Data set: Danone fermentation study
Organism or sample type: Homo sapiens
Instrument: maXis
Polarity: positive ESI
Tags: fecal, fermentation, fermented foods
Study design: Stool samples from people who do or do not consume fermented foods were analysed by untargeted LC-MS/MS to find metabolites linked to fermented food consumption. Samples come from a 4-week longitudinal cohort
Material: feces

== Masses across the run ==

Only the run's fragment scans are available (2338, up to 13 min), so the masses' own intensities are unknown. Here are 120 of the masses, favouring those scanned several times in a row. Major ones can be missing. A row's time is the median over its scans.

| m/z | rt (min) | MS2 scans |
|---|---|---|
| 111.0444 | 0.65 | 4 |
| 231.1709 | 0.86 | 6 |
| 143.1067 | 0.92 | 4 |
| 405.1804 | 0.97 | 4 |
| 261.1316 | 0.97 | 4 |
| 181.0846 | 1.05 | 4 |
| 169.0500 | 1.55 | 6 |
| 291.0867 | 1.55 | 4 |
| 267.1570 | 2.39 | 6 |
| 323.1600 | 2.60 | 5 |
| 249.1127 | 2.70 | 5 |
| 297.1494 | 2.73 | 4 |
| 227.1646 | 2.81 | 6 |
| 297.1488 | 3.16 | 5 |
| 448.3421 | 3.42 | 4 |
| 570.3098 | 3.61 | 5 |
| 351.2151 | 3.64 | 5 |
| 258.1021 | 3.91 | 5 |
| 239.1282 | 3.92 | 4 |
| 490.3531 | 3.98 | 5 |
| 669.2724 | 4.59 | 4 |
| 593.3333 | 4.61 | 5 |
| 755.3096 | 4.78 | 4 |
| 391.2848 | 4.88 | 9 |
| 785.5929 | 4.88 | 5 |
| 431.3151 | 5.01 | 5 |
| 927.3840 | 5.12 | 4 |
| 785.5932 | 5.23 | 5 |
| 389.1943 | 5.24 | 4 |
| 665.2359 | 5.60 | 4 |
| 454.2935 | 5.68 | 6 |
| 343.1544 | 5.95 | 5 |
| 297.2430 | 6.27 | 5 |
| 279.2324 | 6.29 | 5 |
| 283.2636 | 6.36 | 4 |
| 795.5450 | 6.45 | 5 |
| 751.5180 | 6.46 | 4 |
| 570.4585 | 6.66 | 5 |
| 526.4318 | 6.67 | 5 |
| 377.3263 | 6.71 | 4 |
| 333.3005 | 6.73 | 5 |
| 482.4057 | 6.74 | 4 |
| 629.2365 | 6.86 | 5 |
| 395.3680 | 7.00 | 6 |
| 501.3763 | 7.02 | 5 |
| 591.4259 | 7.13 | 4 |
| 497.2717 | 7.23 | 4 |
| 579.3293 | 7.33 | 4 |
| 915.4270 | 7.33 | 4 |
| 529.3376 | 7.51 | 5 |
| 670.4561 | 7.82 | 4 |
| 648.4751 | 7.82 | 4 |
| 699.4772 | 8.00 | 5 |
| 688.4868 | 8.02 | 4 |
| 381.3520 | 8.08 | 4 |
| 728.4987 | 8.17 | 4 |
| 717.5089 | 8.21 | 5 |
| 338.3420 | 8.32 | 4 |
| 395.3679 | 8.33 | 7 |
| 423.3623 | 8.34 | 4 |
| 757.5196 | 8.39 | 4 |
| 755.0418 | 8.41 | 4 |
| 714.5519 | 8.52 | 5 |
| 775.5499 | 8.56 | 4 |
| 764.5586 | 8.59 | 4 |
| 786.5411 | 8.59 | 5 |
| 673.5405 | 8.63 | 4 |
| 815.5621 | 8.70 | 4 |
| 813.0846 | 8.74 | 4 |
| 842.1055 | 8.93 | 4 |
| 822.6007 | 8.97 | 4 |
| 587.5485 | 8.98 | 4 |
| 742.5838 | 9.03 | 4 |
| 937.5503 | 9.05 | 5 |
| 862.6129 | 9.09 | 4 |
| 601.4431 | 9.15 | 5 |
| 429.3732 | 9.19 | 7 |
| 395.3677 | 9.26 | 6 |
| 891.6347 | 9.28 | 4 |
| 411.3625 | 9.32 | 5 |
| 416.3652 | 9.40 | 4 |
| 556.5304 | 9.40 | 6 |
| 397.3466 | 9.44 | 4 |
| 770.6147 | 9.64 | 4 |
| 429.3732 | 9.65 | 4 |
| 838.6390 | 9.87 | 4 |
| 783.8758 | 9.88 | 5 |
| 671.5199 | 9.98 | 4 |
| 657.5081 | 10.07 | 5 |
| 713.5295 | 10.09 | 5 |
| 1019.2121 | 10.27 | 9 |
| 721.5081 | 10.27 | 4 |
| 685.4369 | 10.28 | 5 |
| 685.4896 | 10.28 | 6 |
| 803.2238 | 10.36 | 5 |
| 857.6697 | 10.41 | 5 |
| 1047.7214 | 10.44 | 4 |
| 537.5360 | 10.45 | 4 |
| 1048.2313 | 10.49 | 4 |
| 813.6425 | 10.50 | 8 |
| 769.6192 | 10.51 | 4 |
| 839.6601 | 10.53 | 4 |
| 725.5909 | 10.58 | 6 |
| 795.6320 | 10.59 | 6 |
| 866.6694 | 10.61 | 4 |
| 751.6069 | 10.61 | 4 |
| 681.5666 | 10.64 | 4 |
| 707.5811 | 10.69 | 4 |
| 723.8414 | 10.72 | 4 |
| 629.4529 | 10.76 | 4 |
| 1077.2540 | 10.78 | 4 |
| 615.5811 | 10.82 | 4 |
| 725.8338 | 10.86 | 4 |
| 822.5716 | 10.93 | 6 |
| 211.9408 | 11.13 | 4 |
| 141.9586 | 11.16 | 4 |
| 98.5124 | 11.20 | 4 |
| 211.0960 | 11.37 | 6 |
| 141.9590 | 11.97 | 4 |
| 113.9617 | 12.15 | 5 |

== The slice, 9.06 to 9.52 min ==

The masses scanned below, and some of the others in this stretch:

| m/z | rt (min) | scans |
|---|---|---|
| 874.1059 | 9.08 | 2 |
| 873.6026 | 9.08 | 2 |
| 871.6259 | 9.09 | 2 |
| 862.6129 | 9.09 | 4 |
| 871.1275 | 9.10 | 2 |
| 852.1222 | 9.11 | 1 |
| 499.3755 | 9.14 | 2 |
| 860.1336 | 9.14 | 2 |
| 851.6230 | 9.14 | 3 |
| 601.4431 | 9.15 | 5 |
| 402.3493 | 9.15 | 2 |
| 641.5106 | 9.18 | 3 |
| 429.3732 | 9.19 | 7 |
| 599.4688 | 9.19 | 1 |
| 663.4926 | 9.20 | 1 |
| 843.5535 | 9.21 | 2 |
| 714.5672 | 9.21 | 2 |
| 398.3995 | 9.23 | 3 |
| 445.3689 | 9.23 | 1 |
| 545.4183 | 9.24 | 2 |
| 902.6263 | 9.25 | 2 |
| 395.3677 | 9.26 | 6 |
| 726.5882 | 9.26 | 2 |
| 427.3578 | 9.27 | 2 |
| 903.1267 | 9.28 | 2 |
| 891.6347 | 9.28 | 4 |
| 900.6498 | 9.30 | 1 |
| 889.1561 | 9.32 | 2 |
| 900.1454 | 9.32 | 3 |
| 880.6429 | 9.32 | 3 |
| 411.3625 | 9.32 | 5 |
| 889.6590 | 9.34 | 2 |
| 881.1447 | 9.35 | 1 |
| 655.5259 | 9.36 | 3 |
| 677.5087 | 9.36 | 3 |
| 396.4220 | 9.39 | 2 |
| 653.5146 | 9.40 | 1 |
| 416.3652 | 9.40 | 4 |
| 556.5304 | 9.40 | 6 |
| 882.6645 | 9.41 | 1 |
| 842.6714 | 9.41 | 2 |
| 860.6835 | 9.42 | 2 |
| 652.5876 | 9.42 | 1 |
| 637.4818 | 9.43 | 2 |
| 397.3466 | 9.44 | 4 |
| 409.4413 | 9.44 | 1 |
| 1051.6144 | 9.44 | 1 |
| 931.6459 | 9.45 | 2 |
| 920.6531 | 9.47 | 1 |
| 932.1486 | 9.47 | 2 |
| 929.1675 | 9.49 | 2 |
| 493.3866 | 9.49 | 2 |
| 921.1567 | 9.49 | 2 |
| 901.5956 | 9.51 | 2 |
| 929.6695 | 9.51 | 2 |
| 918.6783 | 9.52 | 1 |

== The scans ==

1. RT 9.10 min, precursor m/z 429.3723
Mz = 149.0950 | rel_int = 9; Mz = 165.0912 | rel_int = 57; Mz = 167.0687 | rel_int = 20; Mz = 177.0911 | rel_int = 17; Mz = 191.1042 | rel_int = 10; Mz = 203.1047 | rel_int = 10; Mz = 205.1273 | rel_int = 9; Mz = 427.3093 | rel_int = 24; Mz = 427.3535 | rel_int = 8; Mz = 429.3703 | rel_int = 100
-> Small ions: 165.0912 C10H13O2+.

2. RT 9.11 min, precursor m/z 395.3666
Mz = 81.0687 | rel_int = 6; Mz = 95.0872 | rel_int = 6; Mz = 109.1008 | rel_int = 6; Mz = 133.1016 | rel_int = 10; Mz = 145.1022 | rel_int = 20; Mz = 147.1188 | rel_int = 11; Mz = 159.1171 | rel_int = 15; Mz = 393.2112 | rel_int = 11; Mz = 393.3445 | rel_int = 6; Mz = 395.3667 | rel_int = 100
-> Ion formula C29H47+; adduct and structure open. This scan alone may not settle the call.

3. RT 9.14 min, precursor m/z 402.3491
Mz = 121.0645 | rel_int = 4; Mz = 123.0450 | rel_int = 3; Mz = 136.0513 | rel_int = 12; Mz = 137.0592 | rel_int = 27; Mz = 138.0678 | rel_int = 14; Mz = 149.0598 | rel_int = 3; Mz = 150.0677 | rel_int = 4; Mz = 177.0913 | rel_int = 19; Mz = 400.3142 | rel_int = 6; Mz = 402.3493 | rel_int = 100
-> Small ions: 121.0645 C8H9O+.

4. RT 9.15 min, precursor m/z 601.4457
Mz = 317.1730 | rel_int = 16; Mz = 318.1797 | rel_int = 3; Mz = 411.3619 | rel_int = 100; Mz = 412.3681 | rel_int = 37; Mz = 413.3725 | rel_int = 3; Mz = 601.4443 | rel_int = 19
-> Best ion formula, uncertain: C37H61O6+. This scan alone may not settle the call.

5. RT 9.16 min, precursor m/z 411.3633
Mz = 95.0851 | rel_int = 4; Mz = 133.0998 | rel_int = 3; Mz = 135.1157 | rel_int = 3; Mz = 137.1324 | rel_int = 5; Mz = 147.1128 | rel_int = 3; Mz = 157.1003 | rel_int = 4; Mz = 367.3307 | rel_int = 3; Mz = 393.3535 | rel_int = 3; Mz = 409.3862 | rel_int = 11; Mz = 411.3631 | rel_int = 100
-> Neutral losses: H2O to 393.3535. Ion formula C29H47O+; adduct and structure open. This scan alone may not settle the call.

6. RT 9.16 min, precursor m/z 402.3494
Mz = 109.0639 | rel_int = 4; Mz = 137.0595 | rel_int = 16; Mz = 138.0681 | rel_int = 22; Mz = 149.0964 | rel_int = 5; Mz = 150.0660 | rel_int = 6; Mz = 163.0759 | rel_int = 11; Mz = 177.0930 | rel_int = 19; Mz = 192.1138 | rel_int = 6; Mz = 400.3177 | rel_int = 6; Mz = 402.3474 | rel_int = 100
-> Small ions: 150.0660 C7H8N3O+, 149.0964 C10H13O+.

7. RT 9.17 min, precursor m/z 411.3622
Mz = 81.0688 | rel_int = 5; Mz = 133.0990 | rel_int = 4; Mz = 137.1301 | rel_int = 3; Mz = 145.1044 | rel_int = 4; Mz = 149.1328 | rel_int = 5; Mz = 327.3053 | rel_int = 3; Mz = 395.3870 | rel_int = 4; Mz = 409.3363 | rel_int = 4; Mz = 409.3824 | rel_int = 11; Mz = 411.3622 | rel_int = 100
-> Best ion formula, uncertain: C29H47O+.

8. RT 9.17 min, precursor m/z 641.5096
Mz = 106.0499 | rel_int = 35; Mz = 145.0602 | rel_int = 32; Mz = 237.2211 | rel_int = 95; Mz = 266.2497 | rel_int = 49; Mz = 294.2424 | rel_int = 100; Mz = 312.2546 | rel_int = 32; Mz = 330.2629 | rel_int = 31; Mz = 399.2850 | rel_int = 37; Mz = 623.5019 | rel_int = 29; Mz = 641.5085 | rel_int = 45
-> Ion C36H69N2O7+, likely [M+H]+ of C36H68N2O7; structure open. Class: Carboxylic acids and derivatives.
Candidates for C36H68N2O7 [M+H]+, with the chance of each:
  Topostin D (D640), CCCCCCCCCCCCCC(CC(=O)NCC(=O)NC(CO)C(=O)O)OC(=O)CCCCCCCCCCCC(C)C: 0.14
  CC(C)CCCCCCCCCCCC(=O)OC(CCCCCCCCCCC(C)C)CC(=O)NCC(=O)NC(CO)C(=O)O: 0.14
  NAGlySer 15:0/16:0, CCCCCCCCCCCCCCC(=O)OC(CCCCCCCC)CCCCCCC(=O)NCC(=O)NC(CO)C(=O)O: 0.04
  not listed: 0.68

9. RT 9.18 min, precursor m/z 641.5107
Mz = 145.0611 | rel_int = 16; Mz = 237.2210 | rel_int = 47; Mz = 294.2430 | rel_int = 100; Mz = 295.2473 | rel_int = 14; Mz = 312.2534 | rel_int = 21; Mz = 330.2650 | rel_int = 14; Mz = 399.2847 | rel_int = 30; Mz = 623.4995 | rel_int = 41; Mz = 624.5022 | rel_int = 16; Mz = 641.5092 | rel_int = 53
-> Neutral losses: H2O to 623.4995. Ion C36H69N2O7+, likely [M+H]+ of C36H68N2O7; structure open. Class: Carboxylic acids and derivatives.
Candidates for C36H68N2O7 [M+H]+, with the chance of each:
  Topostin D (D640), CCCCCCCCCCCCCC(CC(=O)NCC(=O)NC(CO)C(=O)O)OC(=O)CCCCCCCCCCCC(C)C: 0.14
  CC(C)CCCCCCCCCCCC(=O)OC(CCCCCCCCCCC(C)C)CC(=O)NCC(=O)NC(CO)C(=O)O: 0.14
  NAGlySer 15:0/16:0, CCCCCCCCCCCCCCC(=O)OC(CCCCCCCC)CCCCCCC(=O)NCC(=O)NC(CO)C(=O)O: 0.04
  not listed: 0.68

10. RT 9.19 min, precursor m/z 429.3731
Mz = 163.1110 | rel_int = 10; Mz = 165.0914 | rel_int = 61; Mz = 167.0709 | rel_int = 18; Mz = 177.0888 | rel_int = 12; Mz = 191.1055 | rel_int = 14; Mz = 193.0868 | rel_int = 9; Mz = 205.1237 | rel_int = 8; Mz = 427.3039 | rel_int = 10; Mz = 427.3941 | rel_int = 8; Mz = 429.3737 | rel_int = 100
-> Ion formula C29H49O2+; adduct and structure open.

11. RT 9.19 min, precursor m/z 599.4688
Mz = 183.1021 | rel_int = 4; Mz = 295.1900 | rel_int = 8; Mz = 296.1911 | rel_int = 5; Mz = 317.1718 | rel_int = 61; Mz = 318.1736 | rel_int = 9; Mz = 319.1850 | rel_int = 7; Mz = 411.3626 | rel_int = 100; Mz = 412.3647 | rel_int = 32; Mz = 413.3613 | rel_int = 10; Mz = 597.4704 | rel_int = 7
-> Best ion formula, uncertain: C38H63O5+. This scan alone may not settle the call.

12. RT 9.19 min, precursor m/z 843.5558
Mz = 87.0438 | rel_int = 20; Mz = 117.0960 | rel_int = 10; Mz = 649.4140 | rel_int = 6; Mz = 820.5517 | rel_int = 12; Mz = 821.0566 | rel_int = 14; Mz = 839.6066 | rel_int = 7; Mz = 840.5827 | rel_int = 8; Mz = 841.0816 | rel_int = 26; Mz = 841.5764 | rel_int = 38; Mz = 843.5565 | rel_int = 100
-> Small ions: 87.0438 C4H7O2+.

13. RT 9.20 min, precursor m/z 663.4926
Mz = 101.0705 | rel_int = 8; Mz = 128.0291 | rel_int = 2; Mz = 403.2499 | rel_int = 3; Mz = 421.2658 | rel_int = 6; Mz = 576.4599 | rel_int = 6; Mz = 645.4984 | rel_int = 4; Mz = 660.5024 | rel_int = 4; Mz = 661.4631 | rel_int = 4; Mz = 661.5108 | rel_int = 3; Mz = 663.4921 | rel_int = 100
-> Elutes with scan 8, and the two masses fit one molecule, C36H68N2O7, as [M+H]+ there and [M+Na]+ here. That would make the ion C36H68N2NaO7+.

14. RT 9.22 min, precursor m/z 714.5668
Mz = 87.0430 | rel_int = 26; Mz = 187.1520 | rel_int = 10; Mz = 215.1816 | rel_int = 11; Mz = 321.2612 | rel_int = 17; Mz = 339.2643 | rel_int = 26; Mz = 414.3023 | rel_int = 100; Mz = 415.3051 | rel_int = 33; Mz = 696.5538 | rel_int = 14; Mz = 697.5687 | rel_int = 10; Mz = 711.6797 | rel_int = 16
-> Ion formula C44H76NO6+; adduct and structure open.

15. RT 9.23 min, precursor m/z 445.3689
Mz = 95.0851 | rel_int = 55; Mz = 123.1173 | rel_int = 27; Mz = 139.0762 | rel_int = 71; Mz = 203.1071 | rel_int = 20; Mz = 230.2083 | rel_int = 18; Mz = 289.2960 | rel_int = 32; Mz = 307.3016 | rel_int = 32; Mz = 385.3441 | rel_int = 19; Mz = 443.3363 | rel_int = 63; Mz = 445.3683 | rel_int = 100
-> Best ion formula, uncertain: C29H49O3+. This scan alone may not settle the call.

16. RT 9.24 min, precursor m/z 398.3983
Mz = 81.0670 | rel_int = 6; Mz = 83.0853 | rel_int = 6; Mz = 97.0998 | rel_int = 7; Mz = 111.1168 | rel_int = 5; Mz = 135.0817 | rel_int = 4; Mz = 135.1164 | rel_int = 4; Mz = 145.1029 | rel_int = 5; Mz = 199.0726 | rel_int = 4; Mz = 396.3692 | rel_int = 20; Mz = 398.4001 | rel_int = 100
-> Best ion formula, uncertain: C25H52NO2+. This scan alone may not settle the call.

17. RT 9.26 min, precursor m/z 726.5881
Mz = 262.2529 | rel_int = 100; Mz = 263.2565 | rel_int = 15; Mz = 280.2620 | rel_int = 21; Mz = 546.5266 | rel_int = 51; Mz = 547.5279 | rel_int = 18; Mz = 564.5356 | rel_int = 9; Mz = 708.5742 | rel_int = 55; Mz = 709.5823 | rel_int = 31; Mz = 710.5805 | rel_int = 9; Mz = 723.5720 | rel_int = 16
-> Neutral losses: C6H12O6 to 546.5266. Tentatively the lipid HexCer 36:2;O2 (C42H79NO8, [M+H]+).

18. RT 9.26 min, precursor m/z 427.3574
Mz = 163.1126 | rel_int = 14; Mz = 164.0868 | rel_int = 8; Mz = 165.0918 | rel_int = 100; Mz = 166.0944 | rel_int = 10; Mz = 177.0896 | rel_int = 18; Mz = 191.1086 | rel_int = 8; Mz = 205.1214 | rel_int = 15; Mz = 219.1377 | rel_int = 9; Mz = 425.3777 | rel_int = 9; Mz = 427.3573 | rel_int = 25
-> Ion C29H47O2+, likely [M+H]+ of C29H46O2; structure open. This scan alone may not settle the call.
Candidates for C29H46O2 [M+H]+, with the chance of each:
  CC(C)=CCCC(C)=CCCC(C)CCCC1(C)CCc2c(C)c(O)c(C)c(C)c2O1: 0.28
  CC(C)=CCCC(C)CCCC(C)=CCCC1(C)CCc2c(C)c(O)c(C)c(C)c2O1 (in silico): 0.03
  not listed: 0.69

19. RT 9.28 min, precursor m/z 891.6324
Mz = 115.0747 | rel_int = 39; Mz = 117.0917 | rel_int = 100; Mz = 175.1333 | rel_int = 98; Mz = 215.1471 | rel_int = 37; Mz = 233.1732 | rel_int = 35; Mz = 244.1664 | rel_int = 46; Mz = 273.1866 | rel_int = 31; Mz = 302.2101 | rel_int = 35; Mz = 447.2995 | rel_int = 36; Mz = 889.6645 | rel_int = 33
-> No confident match or formula.

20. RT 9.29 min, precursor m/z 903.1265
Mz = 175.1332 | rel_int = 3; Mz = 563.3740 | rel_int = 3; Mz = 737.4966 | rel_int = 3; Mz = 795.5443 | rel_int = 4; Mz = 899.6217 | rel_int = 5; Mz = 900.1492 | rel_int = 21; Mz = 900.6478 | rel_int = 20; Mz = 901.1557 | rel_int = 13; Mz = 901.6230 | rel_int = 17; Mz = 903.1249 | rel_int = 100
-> No confident match or formula.

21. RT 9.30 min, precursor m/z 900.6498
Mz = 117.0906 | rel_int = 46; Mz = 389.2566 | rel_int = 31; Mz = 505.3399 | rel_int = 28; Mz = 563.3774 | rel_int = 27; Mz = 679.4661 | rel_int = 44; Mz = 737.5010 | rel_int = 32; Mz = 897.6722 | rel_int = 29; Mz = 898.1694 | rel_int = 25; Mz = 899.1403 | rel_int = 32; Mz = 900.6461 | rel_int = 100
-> Small ions: 117.0906 C6H13O2+.

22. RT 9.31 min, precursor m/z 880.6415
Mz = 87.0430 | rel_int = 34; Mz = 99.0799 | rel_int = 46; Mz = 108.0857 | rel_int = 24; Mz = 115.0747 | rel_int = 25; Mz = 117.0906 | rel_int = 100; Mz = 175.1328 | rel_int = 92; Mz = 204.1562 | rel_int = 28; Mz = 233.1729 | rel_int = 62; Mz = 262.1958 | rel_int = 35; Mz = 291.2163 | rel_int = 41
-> Small ions: 117.0906 C6H13O2+.

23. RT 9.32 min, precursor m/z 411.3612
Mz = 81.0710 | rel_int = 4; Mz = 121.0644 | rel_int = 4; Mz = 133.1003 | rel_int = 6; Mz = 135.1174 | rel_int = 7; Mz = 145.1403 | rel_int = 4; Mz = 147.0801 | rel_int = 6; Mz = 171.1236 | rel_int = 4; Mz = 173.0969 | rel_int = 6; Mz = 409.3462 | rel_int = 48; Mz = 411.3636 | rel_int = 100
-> Best ion formula, uncertain: C29H47O+. This scan alone may not settle the call.

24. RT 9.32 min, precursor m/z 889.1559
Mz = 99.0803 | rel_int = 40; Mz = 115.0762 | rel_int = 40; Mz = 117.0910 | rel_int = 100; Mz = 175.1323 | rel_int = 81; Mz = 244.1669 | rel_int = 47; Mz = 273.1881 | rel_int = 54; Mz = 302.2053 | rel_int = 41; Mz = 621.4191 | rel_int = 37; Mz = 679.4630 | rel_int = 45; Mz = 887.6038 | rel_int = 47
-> Small ions: 117.0910 C6H13O2+, 99.0803 C6H11O+.

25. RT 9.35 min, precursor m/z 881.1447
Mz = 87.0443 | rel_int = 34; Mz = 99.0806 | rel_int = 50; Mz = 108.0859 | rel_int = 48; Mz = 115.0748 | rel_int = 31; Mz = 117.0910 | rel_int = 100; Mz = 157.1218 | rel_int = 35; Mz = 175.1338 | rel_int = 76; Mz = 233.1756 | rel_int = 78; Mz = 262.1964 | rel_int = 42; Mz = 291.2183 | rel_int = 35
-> Small ions: 117.0910 C6H13O2+, 99.0806 C6H11O+, 87.0443 C4H7O2+.

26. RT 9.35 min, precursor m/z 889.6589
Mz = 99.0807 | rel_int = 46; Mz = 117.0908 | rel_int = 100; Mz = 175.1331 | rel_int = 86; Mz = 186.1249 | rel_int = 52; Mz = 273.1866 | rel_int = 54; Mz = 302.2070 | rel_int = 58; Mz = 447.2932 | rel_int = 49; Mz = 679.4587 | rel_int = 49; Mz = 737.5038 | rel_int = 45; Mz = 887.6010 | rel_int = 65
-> Small ions: 117.0908 C6H13O2+, 99.0807 C6H11O+.

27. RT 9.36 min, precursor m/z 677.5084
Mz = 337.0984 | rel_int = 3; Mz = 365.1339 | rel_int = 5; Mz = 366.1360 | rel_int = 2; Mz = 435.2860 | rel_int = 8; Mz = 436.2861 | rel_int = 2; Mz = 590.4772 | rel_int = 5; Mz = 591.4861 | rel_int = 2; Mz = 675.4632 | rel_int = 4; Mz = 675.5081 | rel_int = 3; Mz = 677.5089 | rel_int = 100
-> Best ion formula, uncertain: C37H70N2NaO7+. This scan alone may not settle the call.

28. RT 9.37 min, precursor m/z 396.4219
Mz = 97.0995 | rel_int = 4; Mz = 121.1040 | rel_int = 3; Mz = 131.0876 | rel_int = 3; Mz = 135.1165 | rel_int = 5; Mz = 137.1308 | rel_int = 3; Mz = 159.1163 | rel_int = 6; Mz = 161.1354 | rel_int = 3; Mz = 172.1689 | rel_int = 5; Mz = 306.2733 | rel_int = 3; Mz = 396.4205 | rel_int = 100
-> Small ions: 135.1165 C10H15+.

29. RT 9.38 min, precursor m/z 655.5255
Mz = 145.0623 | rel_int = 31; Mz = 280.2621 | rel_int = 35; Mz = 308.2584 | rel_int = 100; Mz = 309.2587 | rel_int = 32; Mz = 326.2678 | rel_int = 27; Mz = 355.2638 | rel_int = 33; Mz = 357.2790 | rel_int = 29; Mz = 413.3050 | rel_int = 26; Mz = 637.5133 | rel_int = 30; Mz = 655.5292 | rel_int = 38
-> [M+H]+ of C37H70N2O7; a weak lead is CC(C)CCCCCCCCCCCC(=O)OC(CCCCCCCCCCCC(C)C)CC(=O)NCC(=O)NC(CO)C(=O)O or something close to it. Class: Carboxylic acids and derivatives.
Candidates for C37H70N2O7 [M+H]+, with the chance of each:
  CC(C)CCCCCCCCCCCC(=O)OC(CCCCCCCCCCCC(C)C)CC(=O)NCC(=O)NC(CO)C(=O)O: 0.26
  NAGlySer 15:0/17:0, CCCCCCCCCCCCCCC(=O)OC(CCCCCCCC)CCCCCCCC(=O)NCC(=O)NC(CO)C(=O)O: 0.05
  not listed: 0.69

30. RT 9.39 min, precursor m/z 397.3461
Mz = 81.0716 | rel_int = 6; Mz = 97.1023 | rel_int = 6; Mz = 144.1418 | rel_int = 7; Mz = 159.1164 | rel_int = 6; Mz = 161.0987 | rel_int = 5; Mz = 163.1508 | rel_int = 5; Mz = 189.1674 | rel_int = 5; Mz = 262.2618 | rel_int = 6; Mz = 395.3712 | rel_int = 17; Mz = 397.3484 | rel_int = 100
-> Best ion formula, uncertain: C28H45O+. This scan alone may not settle the call.

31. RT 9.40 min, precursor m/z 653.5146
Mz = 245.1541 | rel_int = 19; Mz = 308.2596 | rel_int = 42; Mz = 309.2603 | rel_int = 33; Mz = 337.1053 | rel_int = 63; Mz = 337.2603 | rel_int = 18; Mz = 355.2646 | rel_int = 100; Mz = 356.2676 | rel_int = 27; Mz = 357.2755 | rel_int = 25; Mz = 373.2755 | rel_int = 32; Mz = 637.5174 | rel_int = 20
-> Ion C42H69O5+, likely [M+H]+ of C42H68O5; structure open.

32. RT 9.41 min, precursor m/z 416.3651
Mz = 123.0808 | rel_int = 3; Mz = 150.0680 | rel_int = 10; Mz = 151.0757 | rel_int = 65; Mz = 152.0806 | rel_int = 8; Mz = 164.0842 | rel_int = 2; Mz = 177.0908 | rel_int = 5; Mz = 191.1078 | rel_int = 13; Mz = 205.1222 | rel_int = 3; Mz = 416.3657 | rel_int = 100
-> Small ions: 151.0757 C9H11O2+. Formula candidates: C24H51NO2P+, score 0.13.

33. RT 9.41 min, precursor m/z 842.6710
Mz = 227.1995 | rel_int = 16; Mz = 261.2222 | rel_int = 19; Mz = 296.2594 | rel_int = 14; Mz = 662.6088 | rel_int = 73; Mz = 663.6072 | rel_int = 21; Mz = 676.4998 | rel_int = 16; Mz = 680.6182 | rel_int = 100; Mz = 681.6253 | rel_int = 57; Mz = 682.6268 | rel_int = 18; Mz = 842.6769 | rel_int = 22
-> Ion formula C48H92NO10+; adduct and structure open.

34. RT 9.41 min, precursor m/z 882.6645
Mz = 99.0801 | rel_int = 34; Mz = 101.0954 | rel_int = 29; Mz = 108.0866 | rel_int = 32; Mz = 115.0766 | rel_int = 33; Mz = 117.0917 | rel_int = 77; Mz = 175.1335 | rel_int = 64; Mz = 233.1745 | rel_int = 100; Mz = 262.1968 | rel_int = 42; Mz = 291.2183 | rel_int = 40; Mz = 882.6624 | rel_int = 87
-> Small ions: 99.0801 C6H11O+.

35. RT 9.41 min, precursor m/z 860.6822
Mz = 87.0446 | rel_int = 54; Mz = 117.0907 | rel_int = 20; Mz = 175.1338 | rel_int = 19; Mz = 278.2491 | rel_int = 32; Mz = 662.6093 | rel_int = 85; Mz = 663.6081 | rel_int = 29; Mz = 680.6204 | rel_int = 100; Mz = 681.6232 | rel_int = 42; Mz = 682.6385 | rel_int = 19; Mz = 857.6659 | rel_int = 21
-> Neutral losses: C6H12O6 to 680.6204. Best ion formula, uncertain: C48H94NO11+.

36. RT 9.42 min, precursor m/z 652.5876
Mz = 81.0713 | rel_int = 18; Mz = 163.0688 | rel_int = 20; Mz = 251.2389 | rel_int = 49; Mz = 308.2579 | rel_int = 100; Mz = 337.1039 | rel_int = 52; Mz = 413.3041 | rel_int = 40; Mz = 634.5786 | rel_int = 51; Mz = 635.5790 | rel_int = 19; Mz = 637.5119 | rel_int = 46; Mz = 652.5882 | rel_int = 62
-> Neutral losses: H2O to 634.5786. Tentatively the lipid Cer 40:2;O4 (C40H77NO5, [M+H]+).

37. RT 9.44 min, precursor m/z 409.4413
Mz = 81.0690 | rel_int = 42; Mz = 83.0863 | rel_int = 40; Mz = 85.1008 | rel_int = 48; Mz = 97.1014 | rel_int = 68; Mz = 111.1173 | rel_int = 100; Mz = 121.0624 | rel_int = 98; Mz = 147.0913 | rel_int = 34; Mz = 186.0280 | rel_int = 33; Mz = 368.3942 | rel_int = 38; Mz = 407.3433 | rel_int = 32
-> Small ions: 147.0913 C9H11N2+, 111.1173 C8H15+, 97.1014 C7H13+, 85.1008 C6H13+.

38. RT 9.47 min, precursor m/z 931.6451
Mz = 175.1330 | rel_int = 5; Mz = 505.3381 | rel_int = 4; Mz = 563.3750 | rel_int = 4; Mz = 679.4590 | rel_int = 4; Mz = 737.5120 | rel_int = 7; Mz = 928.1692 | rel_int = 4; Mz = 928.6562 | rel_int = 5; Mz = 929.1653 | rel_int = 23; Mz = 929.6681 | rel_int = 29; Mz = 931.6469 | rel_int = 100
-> No annotation.

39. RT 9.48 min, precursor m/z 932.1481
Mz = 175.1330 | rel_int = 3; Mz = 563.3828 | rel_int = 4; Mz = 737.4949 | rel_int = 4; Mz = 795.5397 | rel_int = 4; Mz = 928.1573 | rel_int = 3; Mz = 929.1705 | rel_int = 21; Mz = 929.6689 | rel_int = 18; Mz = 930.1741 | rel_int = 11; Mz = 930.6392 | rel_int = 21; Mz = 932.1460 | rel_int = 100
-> No confident match or formula.

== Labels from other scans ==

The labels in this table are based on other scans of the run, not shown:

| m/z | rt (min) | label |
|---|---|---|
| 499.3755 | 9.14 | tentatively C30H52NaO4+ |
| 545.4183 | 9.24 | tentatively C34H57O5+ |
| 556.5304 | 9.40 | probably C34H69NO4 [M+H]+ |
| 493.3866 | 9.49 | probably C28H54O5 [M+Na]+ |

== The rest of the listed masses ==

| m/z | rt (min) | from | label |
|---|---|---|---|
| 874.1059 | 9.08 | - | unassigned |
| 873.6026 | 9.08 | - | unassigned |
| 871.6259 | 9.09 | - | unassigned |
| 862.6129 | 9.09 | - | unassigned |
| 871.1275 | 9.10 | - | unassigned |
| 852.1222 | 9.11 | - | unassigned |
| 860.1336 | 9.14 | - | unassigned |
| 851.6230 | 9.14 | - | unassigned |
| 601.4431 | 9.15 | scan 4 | tentatively C37H61O6+ |
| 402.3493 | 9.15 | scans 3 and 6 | unassigned |
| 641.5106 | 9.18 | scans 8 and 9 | probably C36H68N2O7 [M+H]+ |
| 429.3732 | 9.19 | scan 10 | probably C29H49O2+ |
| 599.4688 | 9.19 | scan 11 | tentatively C38H63O5+ |
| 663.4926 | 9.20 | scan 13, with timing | probably [M+Na]+ of the molecule that gives 641.5106 (C36H68N2O7) |
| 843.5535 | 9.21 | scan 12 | unassigned |
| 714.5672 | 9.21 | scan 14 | probably C44H76NO6+ |
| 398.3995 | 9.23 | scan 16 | tentatively C25H52NO2+ |
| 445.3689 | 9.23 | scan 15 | tentatively C29H49O3+ |
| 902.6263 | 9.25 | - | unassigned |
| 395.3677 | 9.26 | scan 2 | probably C29H47+ |
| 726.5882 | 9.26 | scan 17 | tentatively HexCer 36:2;O2, C42H79NO8 [M+H]+ |
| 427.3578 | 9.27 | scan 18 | probably C29H46O2 [M+H]+ |
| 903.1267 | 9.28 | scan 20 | unassigned |
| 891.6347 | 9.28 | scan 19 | unassigned |
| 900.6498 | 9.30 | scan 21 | unassigned |
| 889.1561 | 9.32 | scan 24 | unassigned |
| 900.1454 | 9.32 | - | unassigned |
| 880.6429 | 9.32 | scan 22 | unassigned |
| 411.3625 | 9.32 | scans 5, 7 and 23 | probably C29H47O+ |
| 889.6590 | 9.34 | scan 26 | unassigned |
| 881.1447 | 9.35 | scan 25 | unassigned |
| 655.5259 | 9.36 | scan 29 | tentatively CC(C)CCCCCCCCCCCC(=O)OC(CCCCCCCCCCCC(C)C)CC(=O)NCC(=O)NC(CO)C(=O)O or an isomer, C37H70N2O7 [M+H]+ |
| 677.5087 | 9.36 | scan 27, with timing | probably [M+Na]+ of the molecule that gives 655.5259 (C37H70N2O7) |
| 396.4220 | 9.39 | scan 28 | unassigned |
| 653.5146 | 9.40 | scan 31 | probably C42H68O5 [M+H]+ |
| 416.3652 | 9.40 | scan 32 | unassigned |
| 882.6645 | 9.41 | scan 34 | unassigned |
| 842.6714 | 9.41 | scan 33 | C48H92NO10+ |
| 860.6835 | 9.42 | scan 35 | tentatively C48H94NO11+ |
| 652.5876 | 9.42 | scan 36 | tentatively Cer 40:2;O4, C40H77NO5 [M+H]+ |
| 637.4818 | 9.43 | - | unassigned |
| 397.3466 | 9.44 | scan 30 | tentatively C28H45O+ |
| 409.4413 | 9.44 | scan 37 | unassigned |
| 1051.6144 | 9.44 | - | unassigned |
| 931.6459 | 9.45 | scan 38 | unassigned |
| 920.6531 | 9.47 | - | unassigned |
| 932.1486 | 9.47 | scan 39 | unassigned |
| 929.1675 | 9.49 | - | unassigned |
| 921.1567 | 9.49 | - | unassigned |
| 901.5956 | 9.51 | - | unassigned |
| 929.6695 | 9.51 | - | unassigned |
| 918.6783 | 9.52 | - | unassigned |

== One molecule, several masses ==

- At 9.18 min, 2 masses probably come from one molecule, C36H68N2O7: 641.5106 [M+H]+ and 663.4926 [M+Na]+.
- At 9.36 min, 2 masses probably come from one molecule, tentatively CC(C)CCCCCCCCCCCC(=O)OC(CCCCCCCCCCCC(C)C)CC(=O)NCC(=O)NC(CO)C(=O)O or an isomer (C37H70N2O7): 655.5259 [M+H]+ and 677.5087 [M+Na]+.